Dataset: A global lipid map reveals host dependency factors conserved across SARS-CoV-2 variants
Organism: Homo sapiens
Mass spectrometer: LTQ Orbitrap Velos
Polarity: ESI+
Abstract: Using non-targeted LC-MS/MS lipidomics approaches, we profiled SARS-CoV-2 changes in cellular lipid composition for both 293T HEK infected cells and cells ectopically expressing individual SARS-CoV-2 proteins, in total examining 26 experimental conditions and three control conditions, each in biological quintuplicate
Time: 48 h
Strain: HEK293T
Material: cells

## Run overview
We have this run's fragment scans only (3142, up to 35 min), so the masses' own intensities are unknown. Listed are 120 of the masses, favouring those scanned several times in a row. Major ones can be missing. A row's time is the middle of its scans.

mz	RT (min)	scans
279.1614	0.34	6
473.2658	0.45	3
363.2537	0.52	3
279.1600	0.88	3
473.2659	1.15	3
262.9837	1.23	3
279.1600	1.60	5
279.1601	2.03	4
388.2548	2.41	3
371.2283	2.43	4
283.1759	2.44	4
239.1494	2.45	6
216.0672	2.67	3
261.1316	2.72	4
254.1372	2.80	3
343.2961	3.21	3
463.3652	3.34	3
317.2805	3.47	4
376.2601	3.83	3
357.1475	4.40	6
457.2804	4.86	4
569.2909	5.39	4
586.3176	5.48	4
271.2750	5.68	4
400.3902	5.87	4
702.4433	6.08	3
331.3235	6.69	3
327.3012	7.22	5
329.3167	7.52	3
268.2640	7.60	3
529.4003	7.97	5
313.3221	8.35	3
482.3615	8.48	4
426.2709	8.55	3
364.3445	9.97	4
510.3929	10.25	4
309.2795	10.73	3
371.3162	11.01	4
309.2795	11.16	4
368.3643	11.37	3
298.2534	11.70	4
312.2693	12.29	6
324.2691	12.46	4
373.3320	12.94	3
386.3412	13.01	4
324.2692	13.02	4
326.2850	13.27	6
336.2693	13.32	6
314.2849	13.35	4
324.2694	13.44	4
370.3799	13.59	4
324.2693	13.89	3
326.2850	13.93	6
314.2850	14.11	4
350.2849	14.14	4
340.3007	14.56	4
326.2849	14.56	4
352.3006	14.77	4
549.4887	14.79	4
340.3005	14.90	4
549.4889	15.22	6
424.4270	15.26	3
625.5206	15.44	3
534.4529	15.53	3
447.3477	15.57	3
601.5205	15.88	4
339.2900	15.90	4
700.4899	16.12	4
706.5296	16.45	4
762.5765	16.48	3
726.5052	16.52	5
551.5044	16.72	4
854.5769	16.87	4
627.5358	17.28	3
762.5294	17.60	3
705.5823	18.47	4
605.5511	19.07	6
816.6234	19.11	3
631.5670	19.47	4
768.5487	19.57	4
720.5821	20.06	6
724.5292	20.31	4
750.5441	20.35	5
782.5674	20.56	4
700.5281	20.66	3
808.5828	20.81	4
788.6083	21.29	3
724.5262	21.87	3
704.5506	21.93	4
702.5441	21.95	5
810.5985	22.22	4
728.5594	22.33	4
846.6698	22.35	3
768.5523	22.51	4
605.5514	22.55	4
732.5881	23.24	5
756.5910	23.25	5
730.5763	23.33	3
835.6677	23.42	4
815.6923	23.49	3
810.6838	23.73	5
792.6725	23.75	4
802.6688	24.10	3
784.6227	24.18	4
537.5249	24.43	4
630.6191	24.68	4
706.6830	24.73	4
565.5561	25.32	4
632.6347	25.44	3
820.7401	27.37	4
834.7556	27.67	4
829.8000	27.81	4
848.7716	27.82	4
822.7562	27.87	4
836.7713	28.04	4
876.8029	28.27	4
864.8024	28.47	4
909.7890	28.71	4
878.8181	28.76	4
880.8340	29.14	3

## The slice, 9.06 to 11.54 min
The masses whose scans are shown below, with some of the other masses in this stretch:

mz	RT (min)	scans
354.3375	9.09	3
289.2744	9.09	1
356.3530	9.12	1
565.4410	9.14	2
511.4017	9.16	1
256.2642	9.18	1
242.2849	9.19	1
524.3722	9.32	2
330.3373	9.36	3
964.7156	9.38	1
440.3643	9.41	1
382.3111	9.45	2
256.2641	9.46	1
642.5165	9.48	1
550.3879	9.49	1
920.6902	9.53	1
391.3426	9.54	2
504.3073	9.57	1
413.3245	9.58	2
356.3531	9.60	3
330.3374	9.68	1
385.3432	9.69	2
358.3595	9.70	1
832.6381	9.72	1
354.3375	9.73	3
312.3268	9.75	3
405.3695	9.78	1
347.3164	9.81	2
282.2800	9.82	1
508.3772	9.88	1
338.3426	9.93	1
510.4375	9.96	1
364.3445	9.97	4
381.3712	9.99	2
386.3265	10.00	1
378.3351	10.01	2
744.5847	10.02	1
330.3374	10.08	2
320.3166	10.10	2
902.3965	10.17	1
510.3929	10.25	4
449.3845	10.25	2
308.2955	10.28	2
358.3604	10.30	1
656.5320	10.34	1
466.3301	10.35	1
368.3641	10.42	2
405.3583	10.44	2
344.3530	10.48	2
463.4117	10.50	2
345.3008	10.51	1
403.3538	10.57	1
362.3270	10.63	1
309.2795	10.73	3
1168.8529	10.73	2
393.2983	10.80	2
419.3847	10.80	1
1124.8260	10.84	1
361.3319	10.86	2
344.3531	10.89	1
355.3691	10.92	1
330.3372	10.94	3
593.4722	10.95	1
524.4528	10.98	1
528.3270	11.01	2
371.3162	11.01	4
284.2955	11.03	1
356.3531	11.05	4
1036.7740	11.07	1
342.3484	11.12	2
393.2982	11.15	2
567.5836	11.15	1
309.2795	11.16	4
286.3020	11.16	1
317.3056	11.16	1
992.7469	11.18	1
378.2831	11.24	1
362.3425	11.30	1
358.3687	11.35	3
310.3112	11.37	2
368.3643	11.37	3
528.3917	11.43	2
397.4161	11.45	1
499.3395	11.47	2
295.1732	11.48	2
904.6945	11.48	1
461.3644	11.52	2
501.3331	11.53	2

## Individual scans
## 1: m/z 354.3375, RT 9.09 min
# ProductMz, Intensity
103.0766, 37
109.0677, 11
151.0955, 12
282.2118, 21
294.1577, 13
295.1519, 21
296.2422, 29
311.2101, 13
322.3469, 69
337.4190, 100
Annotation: Tentative composition C22H44NO2+. Much of the strong signal is not assigned to this ion.

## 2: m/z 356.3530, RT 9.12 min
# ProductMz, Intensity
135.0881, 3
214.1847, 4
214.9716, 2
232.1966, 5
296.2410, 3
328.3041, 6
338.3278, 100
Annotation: Ion formula C22H46NO2+; adduct and structure open. Much of the strong signal is not assigned to this ion.

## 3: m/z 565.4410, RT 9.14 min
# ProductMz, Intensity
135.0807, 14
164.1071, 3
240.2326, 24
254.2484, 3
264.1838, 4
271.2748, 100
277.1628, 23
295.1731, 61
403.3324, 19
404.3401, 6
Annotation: Tentative formulas, best first: C33H61N2O3S+, score 0.65. Top candidate: [M+H]+ of C33H60N2O3S. If C33H61N2O3S+: fragment formulas: 403.3324 C25H43N2O2+, 295.1731 C17H27O2S+, 277.1628 C17H25OS+, 271.2748 C16H35N2O+, 240.2326 C15H30NO+, 135.0807 C9H11O+. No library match.

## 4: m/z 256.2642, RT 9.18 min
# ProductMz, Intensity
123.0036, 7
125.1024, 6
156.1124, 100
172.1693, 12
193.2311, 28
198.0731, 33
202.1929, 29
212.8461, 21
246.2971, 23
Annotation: Ion formula C16H34NO+; adduct and structure open. A better scan would help confirm this. Much of the strong signal is not assigned to this ion.

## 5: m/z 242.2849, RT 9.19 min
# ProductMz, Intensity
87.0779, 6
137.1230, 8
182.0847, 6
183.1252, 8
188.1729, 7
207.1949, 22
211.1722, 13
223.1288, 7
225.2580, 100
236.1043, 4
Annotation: Ion formula C16H36N+; adduct and structure open. Estimated probability 0.98.
Peaks: 225.2580 C16H33+

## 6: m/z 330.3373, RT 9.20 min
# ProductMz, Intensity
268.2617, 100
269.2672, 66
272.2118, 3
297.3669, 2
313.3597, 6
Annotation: Tentative composition C20H44NO2+.

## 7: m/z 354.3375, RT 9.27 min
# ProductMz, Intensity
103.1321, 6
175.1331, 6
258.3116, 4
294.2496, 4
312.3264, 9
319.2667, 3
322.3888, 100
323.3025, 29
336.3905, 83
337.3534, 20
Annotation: Tentative composition C22H44NO2+. Much of the strong signal is not assigned to this ion.

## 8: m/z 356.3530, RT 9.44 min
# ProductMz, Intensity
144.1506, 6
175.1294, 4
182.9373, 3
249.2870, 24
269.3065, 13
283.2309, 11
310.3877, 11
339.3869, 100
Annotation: Ion formula C22H46NO2+; adduct and structure open.

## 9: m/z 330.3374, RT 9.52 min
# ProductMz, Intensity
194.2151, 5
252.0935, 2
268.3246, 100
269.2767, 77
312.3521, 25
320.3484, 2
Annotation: Tentative composition C20H44NO2+. Much of the strong signal is not assigned to this ion.

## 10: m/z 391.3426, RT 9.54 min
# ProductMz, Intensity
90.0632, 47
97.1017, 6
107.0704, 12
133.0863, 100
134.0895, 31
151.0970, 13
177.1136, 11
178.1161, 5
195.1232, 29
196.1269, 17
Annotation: [M+H]+ of C22H46O5; a weak lead is 2-[2-[2-(2-tetradecoxyethoxy)ethoxy]ethoxy]ethanol, CCCCCCCCCCCCCCOCCOCCOCCOCCO or something close to it. Estimated probability 0.53. Likely class: Organooxygen compounds.
Peaks: 195.1232 C8H19O5+; 151.0970 C6H15O4+; 107.0704 C4H11O3+; 97.1017 C7H13+

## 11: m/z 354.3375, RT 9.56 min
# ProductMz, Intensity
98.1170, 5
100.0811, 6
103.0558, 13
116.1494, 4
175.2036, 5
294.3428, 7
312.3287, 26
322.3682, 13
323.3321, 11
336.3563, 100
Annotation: Tentative composition C22H44NO2+. Much of the strong signal is not assigned to this ion.

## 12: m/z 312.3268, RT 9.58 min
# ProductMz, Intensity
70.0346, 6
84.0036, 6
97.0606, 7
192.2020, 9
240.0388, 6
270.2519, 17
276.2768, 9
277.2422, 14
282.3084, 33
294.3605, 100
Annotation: Tentative composition C20H42NO+. A better scan would help confirm this. Much of the strong signal is not assigned to this ion.

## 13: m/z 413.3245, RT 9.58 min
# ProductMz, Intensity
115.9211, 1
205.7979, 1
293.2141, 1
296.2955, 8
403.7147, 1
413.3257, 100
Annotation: Appears at about the same time as scan 10, and the two masses fit one molecule, C22H46O5, as [M+H]+ there and [M+Na]+ here. That would make the ion C22H46NaO5+.

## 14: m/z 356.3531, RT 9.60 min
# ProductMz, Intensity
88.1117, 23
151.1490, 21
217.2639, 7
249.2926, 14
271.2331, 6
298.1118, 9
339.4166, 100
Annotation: Ion C22H46NO2+, likely [M+H]+ of C22H45NO2; structure open.

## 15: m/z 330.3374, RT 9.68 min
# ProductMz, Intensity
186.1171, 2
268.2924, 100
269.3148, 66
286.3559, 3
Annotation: Ion formula C20H44NO2+; adduct and structure open. A better scan would help confirm this. Much of the strong signal is not assigned to this ion.

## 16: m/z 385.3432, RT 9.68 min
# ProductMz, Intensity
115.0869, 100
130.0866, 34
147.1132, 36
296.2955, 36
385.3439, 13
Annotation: Ion formula C22H45N2O3+; adduct and structure open. Estimated probability 1.00. Likely class: Carboxylic acids and derivatives.
Peaks: 385.3439 C22H45N2O3+ precursor; 296.2955 C19H38NO+; 147.1132 C6H15N2O2+; 130.0866 C6H12NO2+; 115.0869 C5H11N2O+

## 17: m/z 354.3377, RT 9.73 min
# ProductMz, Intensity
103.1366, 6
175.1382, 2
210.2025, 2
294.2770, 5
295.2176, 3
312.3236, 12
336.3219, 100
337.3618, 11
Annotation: Tentative composition C22H44NO2+. A better scan would help confirm this.

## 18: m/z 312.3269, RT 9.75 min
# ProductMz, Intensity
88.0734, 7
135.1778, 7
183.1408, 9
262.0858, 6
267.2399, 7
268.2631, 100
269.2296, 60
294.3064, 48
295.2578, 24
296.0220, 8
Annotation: Tentative composition C20H42NO+. Much of the strong signal is not assigned to this ion.

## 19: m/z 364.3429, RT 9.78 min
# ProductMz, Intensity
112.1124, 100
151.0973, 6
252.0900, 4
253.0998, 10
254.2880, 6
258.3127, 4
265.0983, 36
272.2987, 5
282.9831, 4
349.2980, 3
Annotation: Ion formula C20H46NO4+; adduct and structure open. This ion alone may not settle the call. Estimated probability 0.92.
Peaks: 151.0973 C6H15O4+

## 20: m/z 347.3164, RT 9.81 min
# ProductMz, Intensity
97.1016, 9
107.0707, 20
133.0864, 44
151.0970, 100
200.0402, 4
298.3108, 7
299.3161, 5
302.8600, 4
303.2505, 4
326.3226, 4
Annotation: [M+H]+ of C20H42O4; a weak lead is 2-[2-(2-tetradecoxyethoxy)ethoxy]ethanol, CCCCCCCCCCCCCCOCCOCCOCCO or something close to it. Estimated probability 0.52. Likely class: Organooxygen compounds.
Candidates for C20H42O4 [M+H]+, with the chance of each: 2-[2-(2-tetradecoxyethoxy)ethoxy]ethanol, CCCCCCCCCCCCCCOCCOCCOCCO 0.40; not listed 0.60
Peaks: 151.0970 C6H15O4+; 107.0707 C4H11O3+; 97.1016 C7H13+

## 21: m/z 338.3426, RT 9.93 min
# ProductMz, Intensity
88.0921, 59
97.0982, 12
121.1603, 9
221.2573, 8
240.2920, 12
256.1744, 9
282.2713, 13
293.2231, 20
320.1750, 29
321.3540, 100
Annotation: Tentative composition C22H44NO+. A better scan would help confirm this. Much of the strong signal is not assigned to this ion.

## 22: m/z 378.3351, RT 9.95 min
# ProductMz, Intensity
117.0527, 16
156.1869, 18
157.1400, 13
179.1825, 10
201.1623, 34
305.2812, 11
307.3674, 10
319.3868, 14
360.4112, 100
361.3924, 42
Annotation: Ion formula C22H45NNaO2+; adduct and structure open. This ion alone may not settle the call. Much of the strong signal is not assigned to this ion.

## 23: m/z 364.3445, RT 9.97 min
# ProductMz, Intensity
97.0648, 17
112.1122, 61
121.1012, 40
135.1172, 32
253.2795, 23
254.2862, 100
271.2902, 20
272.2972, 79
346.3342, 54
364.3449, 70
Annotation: Neutral losses: H2O to 346.3342. Small ions: 135.1172 C10H15+, 121.1012 C9H13+, 112.1122 C7H14N+, 97.0648 C6H9O+. Formula: undetermined. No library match.

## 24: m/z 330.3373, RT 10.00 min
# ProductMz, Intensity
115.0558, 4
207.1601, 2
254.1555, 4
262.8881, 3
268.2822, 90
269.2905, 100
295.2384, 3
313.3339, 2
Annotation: Tentative composition C20H44NO2+. Much of the strong signal is not assigned to this ion.

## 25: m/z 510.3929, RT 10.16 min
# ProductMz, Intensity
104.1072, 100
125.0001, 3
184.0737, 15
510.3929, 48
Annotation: Likely the lipid LPC O-18:0 (C26H56NO6P, [M+H]+). Estimated probability 0.75.
Peaks: 510.3929 C26H57NO6P+ precursor; 184.0737 C5H15NO4P+; 104.1072 C5H14NO+

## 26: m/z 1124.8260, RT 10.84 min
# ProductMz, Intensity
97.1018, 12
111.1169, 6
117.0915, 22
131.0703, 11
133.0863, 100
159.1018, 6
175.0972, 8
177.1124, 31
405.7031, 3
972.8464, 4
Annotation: Tentative composition C56H118NO20+. Estimated probability 0.66.
Candidates for C56H114O20 [M+NH4]+, with the chance of each: CCCCCCCCCCCCCCCCCCOCCOCCOCCOCCOCCOCCOCCOCCOCCOCCOCCOCCOCCOCCOCCOCCOCCOCCOCCO 0.45; not listed 0.55
Peaks: 177.1124 C8H17O4+; 175.0972 C8H15O4+; 159.1018 C8H15O3+; 133.0863 C6H13O3+; 131.0703 C6H11O3+; 117.0915 C6H13O2+; 111.1169 C8H15+; 97.1018 C7H13+

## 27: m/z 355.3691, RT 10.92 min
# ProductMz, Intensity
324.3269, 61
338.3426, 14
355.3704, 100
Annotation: Ion formula C22H47N2O+; adduct and structure open. Estimated probability 0.95.
Candidates for C22H46N2O [M+H]+, with the chance of each: N-[3-(methylamino)propyl]octadecanamide, CCCCCCCCCCCCCCCCCC(=O)NCCCNC 0.42; not listed 0.58
Peaks: 355.3704 C22H47N2O+ precursor; 338.3426 C22H44NO+; 324.3269 C21H42NO+

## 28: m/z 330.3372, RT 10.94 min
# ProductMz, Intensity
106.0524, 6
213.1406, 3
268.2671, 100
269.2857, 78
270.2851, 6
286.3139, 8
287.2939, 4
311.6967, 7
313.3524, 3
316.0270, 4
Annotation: Ion formula C20H44NO2+; adduct and structure open. Much of the strong signal is not assigned to this ion.

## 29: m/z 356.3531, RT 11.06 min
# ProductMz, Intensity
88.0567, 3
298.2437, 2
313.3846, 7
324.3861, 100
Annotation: Ion formula C22H46NO2+; adduct and structure open. Much of the strong signal is not assigned to this ion.

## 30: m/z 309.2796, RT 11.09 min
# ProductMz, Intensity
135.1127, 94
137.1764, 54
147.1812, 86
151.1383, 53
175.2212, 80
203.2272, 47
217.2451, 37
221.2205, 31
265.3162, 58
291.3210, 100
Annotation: Tentative composition C20H37O2+. A better scan would help confirm this. Much of the strong signal is not assigned to this ion.

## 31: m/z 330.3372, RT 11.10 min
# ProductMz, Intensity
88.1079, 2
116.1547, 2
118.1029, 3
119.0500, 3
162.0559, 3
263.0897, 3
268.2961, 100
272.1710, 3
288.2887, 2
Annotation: Ion formula C20H44NO2+; adduct and structure open. Much of the strong signal is not assigned to this ion.

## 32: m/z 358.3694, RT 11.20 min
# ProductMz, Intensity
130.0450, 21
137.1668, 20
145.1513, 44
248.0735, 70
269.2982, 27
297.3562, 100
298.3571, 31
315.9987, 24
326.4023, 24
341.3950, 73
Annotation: Tentative composition C22H48NO2+. A better scan would help confirm this.

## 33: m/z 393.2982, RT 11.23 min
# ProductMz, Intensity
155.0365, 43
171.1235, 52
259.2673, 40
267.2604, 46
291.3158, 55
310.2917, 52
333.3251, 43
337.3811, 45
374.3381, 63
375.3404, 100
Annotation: Tentative composition C22H42NaO4+. This ion alone may not settle the call. Much of the strong signal is not assigned to this ion.

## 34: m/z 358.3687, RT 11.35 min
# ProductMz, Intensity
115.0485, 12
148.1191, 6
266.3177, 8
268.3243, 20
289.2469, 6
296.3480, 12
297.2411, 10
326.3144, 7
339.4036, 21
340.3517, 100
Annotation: Tentative composition C22H48NO2+.

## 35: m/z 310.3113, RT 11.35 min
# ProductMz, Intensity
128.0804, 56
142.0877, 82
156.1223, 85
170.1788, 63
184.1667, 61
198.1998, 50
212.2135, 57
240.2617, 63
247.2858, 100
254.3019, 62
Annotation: Tentative composition C20H40NO+. A better scan would help confirm this. Much of the strong signal is not assigned to this ion.

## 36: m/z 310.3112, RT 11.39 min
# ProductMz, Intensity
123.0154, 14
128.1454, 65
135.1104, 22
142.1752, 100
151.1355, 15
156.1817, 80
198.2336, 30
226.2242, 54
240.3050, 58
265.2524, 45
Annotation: Tentative composition C20H40NO+. Much of the strong signal is not assigned to this ion.

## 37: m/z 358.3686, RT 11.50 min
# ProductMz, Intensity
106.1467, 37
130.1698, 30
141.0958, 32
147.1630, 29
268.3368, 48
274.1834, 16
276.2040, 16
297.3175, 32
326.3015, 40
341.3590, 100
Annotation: Tentative composition C22H48NO2+. Much of the strong signal is not assigned to this ion.

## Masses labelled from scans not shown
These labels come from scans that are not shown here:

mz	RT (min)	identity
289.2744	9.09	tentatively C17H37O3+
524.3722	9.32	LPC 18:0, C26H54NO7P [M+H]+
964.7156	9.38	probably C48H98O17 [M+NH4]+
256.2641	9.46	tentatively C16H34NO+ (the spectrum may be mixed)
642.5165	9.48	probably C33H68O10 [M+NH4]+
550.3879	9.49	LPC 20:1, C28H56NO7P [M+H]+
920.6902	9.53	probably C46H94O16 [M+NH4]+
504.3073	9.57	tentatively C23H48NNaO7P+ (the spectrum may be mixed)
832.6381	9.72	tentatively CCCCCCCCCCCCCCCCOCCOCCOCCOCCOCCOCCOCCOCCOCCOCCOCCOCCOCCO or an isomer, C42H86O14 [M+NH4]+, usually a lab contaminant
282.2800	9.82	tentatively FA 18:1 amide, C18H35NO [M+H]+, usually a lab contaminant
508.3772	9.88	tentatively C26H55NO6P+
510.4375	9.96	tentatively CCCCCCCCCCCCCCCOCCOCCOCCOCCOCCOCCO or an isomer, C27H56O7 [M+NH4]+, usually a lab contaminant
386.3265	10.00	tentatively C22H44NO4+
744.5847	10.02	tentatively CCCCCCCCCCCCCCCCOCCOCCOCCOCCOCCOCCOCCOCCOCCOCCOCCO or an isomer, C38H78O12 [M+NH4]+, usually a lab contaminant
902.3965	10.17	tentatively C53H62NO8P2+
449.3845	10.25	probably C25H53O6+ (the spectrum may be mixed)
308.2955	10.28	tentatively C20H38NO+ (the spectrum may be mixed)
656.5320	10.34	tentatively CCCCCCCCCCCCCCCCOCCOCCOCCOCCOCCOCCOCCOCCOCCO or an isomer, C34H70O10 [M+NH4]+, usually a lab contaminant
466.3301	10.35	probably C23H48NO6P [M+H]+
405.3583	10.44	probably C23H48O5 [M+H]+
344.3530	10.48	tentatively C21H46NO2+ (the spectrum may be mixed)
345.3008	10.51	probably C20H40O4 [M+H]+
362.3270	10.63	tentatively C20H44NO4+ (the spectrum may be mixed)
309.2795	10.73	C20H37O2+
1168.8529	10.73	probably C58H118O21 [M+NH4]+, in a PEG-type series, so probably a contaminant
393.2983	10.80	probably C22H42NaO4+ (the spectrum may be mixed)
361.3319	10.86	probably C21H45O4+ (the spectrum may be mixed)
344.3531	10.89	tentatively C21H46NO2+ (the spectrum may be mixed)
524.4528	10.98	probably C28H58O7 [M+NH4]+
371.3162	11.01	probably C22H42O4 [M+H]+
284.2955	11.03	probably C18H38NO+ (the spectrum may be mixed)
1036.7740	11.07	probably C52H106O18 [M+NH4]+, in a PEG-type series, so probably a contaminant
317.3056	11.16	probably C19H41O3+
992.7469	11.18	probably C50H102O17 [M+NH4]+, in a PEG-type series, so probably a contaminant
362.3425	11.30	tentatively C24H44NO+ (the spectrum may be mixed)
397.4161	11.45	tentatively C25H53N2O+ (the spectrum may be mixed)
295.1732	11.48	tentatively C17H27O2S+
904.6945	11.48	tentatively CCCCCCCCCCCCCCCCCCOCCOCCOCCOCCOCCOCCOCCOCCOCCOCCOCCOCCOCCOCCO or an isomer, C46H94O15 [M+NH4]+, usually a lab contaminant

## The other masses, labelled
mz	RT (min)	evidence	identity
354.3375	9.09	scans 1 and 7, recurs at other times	tentatively C22H44NO2+ (the spectrum may be mixed) (perhaps background, or a peak's tail)
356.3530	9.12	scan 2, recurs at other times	probably C22H46NO2+ (the spectrum may be mixed) (perhaps background, or a peak's tail)
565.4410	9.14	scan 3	unlabelled
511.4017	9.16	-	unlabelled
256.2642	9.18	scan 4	probably C16H34NO+ (the spectrum may be mixed)
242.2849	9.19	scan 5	C16H36N+
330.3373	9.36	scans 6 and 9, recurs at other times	tentatively C20H44NO2+ (perhaps background, or a peak's tail)
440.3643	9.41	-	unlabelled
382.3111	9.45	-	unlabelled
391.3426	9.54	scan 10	tentatively 2-[2-[2-(2-tetradecoxyethoxy)ethoxy]ethoxy]ethanol or an isomer, C22H46O5 [M+H]+, usually a lab contaminant
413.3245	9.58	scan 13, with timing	probably [M+Na]+ of the molecule that gives 391.3426 (C22H46O5), usually a lab contaminant
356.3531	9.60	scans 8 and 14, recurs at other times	probably C22H45NO2 [M+H]+ (perhaps background, or a peak's tail)
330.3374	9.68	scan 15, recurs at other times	probably C20H44NO2+ (the spectrum may be mixed) (perhaps background, or a peak's tail)
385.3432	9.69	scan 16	C22H45N2O3+
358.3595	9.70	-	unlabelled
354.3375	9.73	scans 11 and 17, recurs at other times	tentatively C22H44NO2+ (the spectrum may be mixed) (perhaps background, or a peak's tail)
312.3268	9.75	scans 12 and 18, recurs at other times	tentatively C20H42NO+ (the spectrum may be mixed) (perhaps background, or a peak's tail)
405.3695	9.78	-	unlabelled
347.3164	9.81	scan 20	tentatively 2-[2-(2-tetradecoxyethoxy)ethoxy]ethanol or an isomer, C20H42O4 [M+H]+, usually a lab contaminant
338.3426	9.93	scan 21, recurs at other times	tentatively C22H44NO+ (the spectrum may be mixed) (perhaps background, or a peak's tail)
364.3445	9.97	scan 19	probably C20H46NO4+
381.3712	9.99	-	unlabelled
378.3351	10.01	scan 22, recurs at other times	probably C22H45NNaO2+ (the spectrum may be mixed) (perhaps background, or a peak's tail)
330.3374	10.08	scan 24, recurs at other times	tentatively C20H44NO2+ (the spectrum may be mixed) (perhaps background, or a peak's tail)
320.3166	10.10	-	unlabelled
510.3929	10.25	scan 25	likely LPC O-18:0, C26H56NO6P [M+H]+
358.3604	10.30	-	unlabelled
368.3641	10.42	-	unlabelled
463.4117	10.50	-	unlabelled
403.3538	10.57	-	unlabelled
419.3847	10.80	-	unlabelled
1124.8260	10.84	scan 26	tentatively C56H118NO20+, in a PEG-type series, so probably a contaminant
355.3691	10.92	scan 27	C22H47N2O+
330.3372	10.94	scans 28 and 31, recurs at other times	probably C20H44NO2+ (the spectrum may be mixed) (perhaps background, or a peak's tail)
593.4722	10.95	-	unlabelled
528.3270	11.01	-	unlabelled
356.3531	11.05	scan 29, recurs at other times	probably C22H46NO2+ (the spectrum may be mixed) (perhaps background, or a peak's tail)
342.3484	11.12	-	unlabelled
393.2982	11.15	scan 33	tentatively C22H42NaO4+ (the spectrum may be mixed)
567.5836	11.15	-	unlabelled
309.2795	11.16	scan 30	tentatively C20H37O2+ (the spectrum may be mixed)
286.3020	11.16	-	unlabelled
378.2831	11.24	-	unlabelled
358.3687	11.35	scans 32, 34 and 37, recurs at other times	tentatively C22H48NO2+ (perhaps background, or a peak's tail)
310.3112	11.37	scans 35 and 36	tentatively C20H40NO+ (the spectrum may be mixed)
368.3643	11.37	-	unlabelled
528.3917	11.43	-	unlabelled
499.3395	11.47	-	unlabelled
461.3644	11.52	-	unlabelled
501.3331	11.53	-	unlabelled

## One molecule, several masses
- At 9.54 min, 2 masses probably come from one molecule, tentatively 2-[2-[2-(2-tetradecoxyethoxy)ethoxy]ethoxy]ethanol or an isomer (C22H46O5), usually a lab contaminant: 391.3426 [M+H]+ and 413.3245 [M+Na]+.